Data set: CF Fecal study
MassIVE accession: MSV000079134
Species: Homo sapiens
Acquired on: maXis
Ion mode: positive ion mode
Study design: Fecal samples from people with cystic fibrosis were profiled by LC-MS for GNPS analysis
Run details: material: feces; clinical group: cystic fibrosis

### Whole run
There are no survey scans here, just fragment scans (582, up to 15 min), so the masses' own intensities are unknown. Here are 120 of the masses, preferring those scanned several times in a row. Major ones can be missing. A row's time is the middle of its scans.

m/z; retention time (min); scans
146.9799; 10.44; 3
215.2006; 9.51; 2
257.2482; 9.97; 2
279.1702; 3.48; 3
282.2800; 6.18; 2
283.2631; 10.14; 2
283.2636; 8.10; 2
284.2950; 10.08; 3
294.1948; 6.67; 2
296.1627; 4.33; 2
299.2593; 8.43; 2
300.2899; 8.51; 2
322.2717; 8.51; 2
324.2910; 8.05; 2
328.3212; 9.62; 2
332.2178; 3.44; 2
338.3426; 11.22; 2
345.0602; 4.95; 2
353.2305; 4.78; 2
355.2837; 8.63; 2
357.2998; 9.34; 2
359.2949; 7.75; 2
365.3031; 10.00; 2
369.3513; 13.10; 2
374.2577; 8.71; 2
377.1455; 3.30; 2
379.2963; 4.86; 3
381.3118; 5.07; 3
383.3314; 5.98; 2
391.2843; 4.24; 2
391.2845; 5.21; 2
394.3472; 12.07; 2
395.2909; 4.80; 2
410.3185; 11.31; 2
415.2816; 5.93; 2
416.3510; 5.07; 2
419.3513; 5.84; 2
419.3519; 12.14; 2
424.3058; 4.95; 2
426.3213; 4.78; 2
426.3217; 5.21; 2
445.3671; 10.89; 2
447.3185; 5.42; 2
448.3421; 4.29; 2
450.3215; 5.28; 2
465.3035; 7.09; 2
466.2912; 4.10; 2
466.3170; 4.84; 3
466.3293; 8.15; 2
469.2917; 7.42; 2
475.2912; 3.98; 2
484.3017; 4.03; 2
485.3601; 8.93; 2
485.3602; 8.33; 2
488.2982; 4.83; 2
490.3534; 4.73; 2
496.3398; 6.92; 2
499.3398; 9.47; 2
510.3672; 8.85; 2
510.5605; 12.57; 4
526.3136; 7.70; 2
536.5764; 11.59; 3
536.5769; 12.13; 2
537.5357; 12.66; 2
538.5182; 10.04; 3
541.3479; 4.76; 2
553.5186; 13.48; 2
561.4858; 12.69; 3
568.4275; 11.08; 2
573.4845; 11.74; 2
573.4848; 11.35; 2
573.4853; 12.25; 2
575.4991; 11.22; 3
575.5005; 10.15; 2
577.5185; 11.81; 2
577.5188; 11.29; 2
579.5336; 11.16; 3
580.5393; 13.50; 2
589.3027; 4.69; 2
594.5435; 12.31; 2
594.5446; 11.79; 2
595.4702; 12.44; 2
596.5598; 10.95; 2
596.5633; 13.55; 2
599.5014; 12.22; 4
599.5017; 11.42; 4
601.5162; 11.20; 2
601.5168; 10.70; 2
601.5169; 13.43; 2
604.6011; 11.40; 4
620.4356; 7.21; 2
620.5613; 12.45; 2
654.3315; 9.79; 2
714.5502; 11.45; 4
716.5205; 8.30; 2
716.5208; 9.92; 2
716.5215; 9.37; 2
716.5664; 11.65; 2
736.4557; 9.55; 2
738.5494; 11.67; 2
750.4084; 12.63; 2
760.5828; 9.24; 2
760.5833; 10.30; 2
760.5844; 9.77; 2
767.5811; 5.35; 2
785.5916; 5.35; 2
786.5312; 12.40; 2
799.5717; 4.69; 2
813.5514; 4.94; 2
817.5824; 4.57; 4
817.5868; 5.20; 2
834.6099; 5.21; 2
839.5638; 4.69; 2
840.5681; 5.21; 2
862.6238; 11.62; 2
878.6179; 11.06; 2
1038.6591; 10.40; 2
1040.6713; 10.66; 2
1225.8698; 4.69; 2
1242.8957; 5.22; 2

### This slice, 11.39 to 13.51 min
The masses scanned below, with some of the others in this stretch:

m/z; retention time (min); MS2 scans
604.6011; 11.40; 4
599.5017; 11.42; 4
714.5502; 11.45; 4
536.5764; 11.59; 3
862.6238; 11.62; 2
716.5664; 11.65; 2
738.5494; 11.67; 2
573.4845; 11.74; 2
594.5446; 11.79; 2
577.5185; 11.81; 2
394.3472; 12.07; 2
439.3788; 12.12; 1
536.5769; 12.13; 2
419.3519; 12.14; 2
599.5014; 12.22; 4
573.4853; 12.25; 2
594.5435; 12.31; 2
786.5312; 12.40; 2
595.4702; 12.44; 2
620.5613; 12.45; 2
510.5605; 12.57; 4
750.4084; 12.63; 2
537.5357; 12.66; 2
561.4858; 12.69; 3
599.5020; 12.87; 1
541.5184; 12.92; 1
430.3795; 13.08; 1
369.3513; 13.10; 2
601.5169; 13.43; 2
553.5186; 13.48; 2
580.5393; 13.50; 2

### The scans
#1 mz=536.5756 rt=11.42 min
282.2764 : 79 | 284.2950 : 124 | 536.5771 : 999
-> Ion formula C36H74NO+; adduct and structure open. This scan alone may not settle the call. Estimated probability 0.95.
Ranked candidates for C36H73NO [M+H]+:
N-octadecyloctadecanamide, CCCCCCCCCCCCCCCCCCNC(=O)CCCCCCCCCCCCCCCCC 29%
16-methyl-N-(16-methylheptadecyl)heptadecanamide, CC(C)CCCCCCCCCCCCCCCNC(=O)CCCCCCCCCCCCCCC(C)C 13%
N-(2-ethylhexadecyl)octadecanamide, CCCCCCCCCCCCCCCCCC(=O)NCC(CC)CCCCCCCCCCCCCC 7%
N-octadecan-3-yloctadecanamide, CCCCCCCCCCCCCCCCCC(=O)NC(CC)CCCCCCCCCCCCCCC 5%
other 46%
Fragment ions:
536.5771: C36H74NO+ (precursor)
284.2950: C18H38NO+

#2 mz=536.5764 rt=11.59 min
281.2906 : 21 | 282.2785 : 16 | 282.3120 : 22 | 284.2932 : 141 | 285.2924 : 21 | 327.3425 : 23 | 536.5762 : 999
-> Best ion formula, uncertain: C36H74NO+. This scan alone may not settle the call. Estimated probability 0.83.
Ranked candidates for C36H73NO [M+H]+:
N-octadecyloctadecanamide, CCCCCCCCCCCCCCCCCCNC(=O)CCCCCCCCCCCCCCCCC 16%
other 84%
Fragment ions:
536.5762: C36H74NO+ (precursor)
284.2932: C18H38NO+
282.2785: C18H36NO+

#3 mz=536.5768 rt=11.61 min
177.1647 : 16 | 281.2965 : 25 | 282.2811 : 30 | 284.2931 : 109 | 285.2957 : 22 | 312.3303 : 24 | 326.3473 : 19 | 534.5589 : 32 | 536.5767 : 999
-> Ion formula C36H74NO+; adduct and structure open. This scan alone may not settle the call.

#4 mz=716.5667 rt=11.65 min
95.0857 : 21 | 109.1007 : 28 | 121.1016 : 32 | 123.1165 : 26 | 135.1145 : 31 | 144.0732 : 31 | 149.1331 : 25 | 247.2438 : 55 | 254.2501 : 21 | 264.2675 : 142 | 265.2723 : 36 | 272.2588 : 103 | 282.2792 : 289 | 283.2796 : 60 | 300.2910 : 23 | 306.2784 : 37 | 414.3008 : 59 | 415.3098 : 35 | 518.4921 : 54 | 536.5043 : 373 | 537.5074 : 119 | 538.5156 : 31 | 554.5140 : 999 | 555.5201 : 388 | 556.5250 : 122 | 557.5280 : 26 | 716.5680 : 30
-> Ion formula C40H78NO9+; adduct and structure open. Estimated probability 0.97.
Fragment ions:
716.5680: C40H78NO9+ (precursor)
554.5140: C34H68NO4+
536.5043: C34H66NO3+
518.4921: C34H64NO2+
282.2792: C18H36NO+
272.2588: C16H34NO2+
264.2675: C18H34N+

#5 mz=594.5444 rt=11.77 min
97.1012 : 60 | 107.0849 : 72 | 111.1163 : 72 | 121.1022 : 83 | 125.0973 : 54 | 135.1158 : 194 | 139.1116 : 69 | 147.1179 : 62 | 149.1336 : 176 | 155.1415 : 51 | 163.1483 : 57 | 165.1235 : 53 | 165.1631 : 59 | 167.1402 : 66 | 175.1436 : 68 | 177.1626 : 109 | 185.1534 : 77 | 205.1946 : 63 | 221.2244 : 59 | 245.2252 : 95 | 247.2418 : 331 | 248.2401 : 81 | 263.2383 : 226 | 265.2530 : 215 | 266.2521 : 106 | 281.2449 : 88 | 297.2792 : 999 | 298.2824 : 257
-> Ion C37H72NO4+, likely [M+NH4]+ of C37H68O4; structure open. Estimated probability 0.91.
Ranked candidates for C37H68O4 [M+NH4]+:
methyl (Z,12R)-12-[(Z)-octadec-9-enoyl]oxyoctadec-9-enoate, CCCCCCCCC=CCCCCCCCC(=O)OC(CC=CCCCCCCCC(=O)OC)CCCCCC 25%
9-[(9Z,12Z)-octadeca-9,12-dienoyl]oxynonadecanoic acid, CCCCCC=CCC=CCCCCCCCC(=O)OC(CCCCCCCCCC)CCCCCCCC(=O)O 8%
other 67%
Fragment ions:
297.2792: C19H37O2+
265.2530: C18H33O+
263.2383: C18H31O+
247.2418: C18H31+
245.2252: C18H29+
205.1946: C15H25+
185.1534: C11H21O2+
165.1631: C12H21+
163.1483: C12H19+
139.1116: C9H15O+
135.1158: C10H15+
111.1163: C8H15+
107.0849: C8H11+
97.1012: C7H13+

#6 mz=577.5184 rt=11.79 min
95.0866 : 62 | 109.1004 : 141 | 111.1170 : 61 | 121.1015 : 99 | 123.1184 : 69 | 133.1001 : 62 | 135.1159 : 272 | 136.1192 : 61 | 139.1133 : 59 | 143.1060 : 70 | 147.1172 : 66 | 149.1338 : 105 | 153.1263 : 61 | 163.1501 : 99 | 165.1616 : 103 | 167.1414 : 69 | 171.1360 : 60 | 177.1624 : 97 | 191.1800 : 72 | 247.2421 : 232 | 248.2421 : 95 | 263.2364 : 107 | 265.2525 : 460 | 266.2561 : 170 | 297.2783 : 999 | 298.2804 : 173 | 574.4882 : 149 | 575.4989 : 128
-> Comes out with scan 5, and the two masses fit one molecule, C37H68O4, as [M+NH4]+ there and [M+H]+ here. So this ion is probably C37H69O4+.
Fragment ions:
297.2783: C19H37O2+
265.2525: C18H33O+
263.2364: C18H31O+
247.2421: C18H31+
191.1800: C14H23+
147.1172: C11H15+
143.1060: C8H15O2+
135.1159: C10H15+
121.1015: C9H13+
111.1170: C8H15+
109.1004: C8H13+

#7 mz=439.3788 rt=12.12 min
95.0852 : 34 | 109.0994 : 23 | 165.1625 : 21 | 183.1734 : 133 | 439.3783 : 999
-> Best ion formula, uncertain: C27H51O4+. Estimated probability 0.72.
Fragment ions:
439.3783: C27H51O4+ (precursor)
183.1734: C12H23O+
95.0852: C7H11+

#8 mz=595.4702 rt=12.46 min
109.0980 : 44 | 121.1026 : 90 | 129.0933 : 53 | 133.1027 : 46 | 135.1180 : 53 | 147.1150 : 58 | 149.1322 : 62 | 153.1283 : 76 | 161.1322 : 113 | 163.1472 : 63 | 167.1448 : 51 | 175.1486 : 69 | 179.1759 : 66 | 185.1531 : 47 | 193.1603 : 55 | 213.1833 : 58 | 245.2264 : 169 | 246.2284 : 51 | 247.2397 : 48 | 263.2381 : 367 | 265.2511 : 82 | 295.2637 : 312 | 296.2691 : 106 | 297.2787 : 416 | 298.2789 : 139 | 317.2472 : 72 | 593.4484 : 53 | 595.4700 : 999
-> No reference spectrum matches. Formula: undetermined. By mass alone: 163.1472 C12H19+, 161.1322 C12H17+, 153.1283 C10H17O+, 149.1322 C11H17+.

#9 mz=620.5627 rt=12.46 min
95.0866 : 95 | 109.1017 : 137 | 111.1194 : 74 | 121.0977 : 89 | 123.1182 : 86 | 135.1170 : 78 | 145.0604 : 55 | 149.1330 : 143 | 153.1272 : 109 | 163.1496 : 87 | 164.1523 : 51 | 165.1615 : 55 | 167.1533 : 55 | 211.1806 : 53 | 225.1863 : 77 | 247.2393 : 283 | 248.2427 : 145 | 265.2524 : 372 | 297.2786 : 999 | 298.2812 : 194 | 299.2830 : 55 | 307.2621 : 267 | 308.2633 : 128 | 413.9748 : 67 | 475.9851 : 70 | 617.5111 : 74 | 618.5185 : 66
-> Best ion formula, uncertain: C39H74NO4+. Estimated probability 0.76.
Fragment ions:
307.2621: C20H35O2+
297.2786: C19H37O2+
265.2524: C18H33O+
153.1272: C10H17O+
149.1330: C11H17+
135.1170: C10H15+
109.1017: C8H13+

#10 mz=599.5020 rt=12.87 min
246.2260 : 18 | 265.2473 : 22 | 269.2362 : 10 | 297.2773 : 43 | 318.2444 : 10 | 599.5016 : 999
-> Best ion formula, uncertain: C39H67O4+.

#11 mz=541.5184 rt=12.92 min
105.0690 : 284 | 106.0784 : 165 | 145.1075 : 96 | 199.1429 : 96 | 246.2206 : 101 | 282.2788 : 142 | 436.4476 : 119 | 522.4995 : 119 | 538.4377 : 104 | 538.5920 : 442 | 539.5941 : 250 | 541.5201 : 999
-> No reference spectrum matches. Formula: undetermined. By mass alone: 145.1075 C5H13N4O+, 105.0690 C8H9+.

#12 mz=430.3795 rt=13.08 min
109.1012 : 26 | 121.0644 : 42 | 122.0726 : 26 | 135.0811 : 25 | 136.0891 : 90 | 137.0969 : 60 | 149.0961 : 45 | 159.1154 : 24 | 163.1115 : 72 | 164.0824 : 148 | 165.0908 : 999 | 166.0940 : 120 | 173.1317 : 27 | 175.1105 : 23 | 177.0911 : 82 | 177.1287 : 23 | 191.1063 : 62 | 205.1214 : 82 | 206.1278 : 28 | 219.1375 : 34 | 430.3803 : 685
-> C29H50O2, [M]+: alpha-Tocopherol or an isomer (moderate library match). Cc1c(C)c2c(c(C)c1O)CCC(C)(CCCC(C)CCCC(C)CCCC(C)C)O2 Chain, branch and double-bond positions are not determined. Belongs to Lipids and lipid-like molecules > Prenol lipids.
Fragment ions:
430.3803: C29H50O2+ (precursor)
219.1375: C14H19O2+
205.1214: C13H17O2+
165.0908: C10H13O2+
163.1115: C11H15O+

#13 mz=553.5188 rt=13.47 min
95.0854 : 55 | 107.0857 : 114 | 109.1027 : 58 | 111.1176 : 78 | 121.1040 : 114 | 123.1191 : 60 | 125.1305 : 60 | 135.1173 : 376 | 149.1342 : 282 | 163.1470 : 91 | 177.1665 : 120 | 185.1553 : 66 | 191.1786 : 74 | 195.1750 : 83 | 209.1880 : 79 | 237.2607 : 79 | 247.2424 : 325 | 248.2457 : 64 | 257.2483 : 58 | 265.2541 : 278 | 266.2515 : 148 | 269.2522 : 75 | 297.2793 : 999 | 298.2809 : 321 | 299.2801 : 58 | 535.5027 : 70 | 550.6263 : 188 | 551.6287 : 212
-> Best ion formula, uncertain: C35H69O4+. This ion alone may not settle the call. Estimated probability 0.67.
Fragment ions:
297.2793: C19H37O2+
265.2541: C18H33O+
257.2483: C16H33O2+
247.2424: C18H31+
195.1750: C13H23O+
191.1786: C14H23+
135.1173: C10H15+
111.1176: C8H15+
107.0857: C8H11+
95.0854: C7H11+

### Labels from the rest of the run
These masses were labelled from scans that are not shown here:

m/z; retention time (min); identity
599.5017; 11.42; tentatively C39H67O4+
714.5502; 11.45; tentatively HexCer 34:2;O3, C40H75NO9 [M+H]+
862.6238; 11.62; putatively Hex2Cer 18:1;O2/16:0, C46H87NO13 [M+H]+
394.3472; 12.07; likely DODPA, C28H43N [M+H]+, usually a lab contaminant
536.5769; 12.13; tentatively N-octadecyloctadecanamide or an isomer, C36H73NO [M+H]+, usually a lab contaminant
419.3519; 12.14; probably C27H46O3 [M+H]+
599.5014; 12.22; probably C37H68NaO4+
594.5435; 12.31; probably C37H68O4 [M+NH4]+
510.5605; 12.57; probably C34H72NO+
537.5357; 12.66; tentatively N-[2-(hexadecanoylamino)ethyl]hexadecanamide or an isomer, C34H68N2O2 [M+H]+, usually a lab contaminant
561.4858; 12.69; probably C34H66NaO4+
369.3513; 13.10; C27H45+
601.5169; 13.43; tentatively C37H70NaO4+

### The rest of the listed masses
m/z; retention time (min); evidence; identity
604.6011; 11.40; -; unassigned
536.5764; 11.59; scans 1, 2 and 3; probably C36H74NO+
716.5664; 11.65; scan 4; C40H78NO9+
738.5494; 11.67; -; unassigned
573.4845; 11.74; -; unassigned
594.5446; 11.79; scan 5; probably C37H68O4 [M+NH4]+
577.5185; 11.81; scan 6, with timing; probably [M+H]+ of the molecule that gives 594.5446 (C37H68O4)
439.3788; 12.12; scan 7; tentatively C27H51O4+
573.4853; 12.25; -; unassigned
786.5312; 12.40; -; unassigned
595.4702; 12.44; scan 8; unassigned
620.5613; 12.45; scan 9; tentatively C39H74NO4+
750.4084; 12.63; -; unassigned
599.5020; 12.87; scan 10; tentatively C39H67O4+
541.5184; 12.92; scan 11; unassigned
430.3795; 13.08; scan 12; tentatively alpha-Tocopherol or an isomer, C29H50O2 [M]+
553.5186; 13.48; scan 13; tentatively C35H69O4+
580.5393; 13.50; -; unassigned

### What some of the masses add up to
- At 11.79 min, 2 masses probably come from one molecule, C37H68O4: 594.5446 [M+NH4]+ and 577.5185 [M+H]+.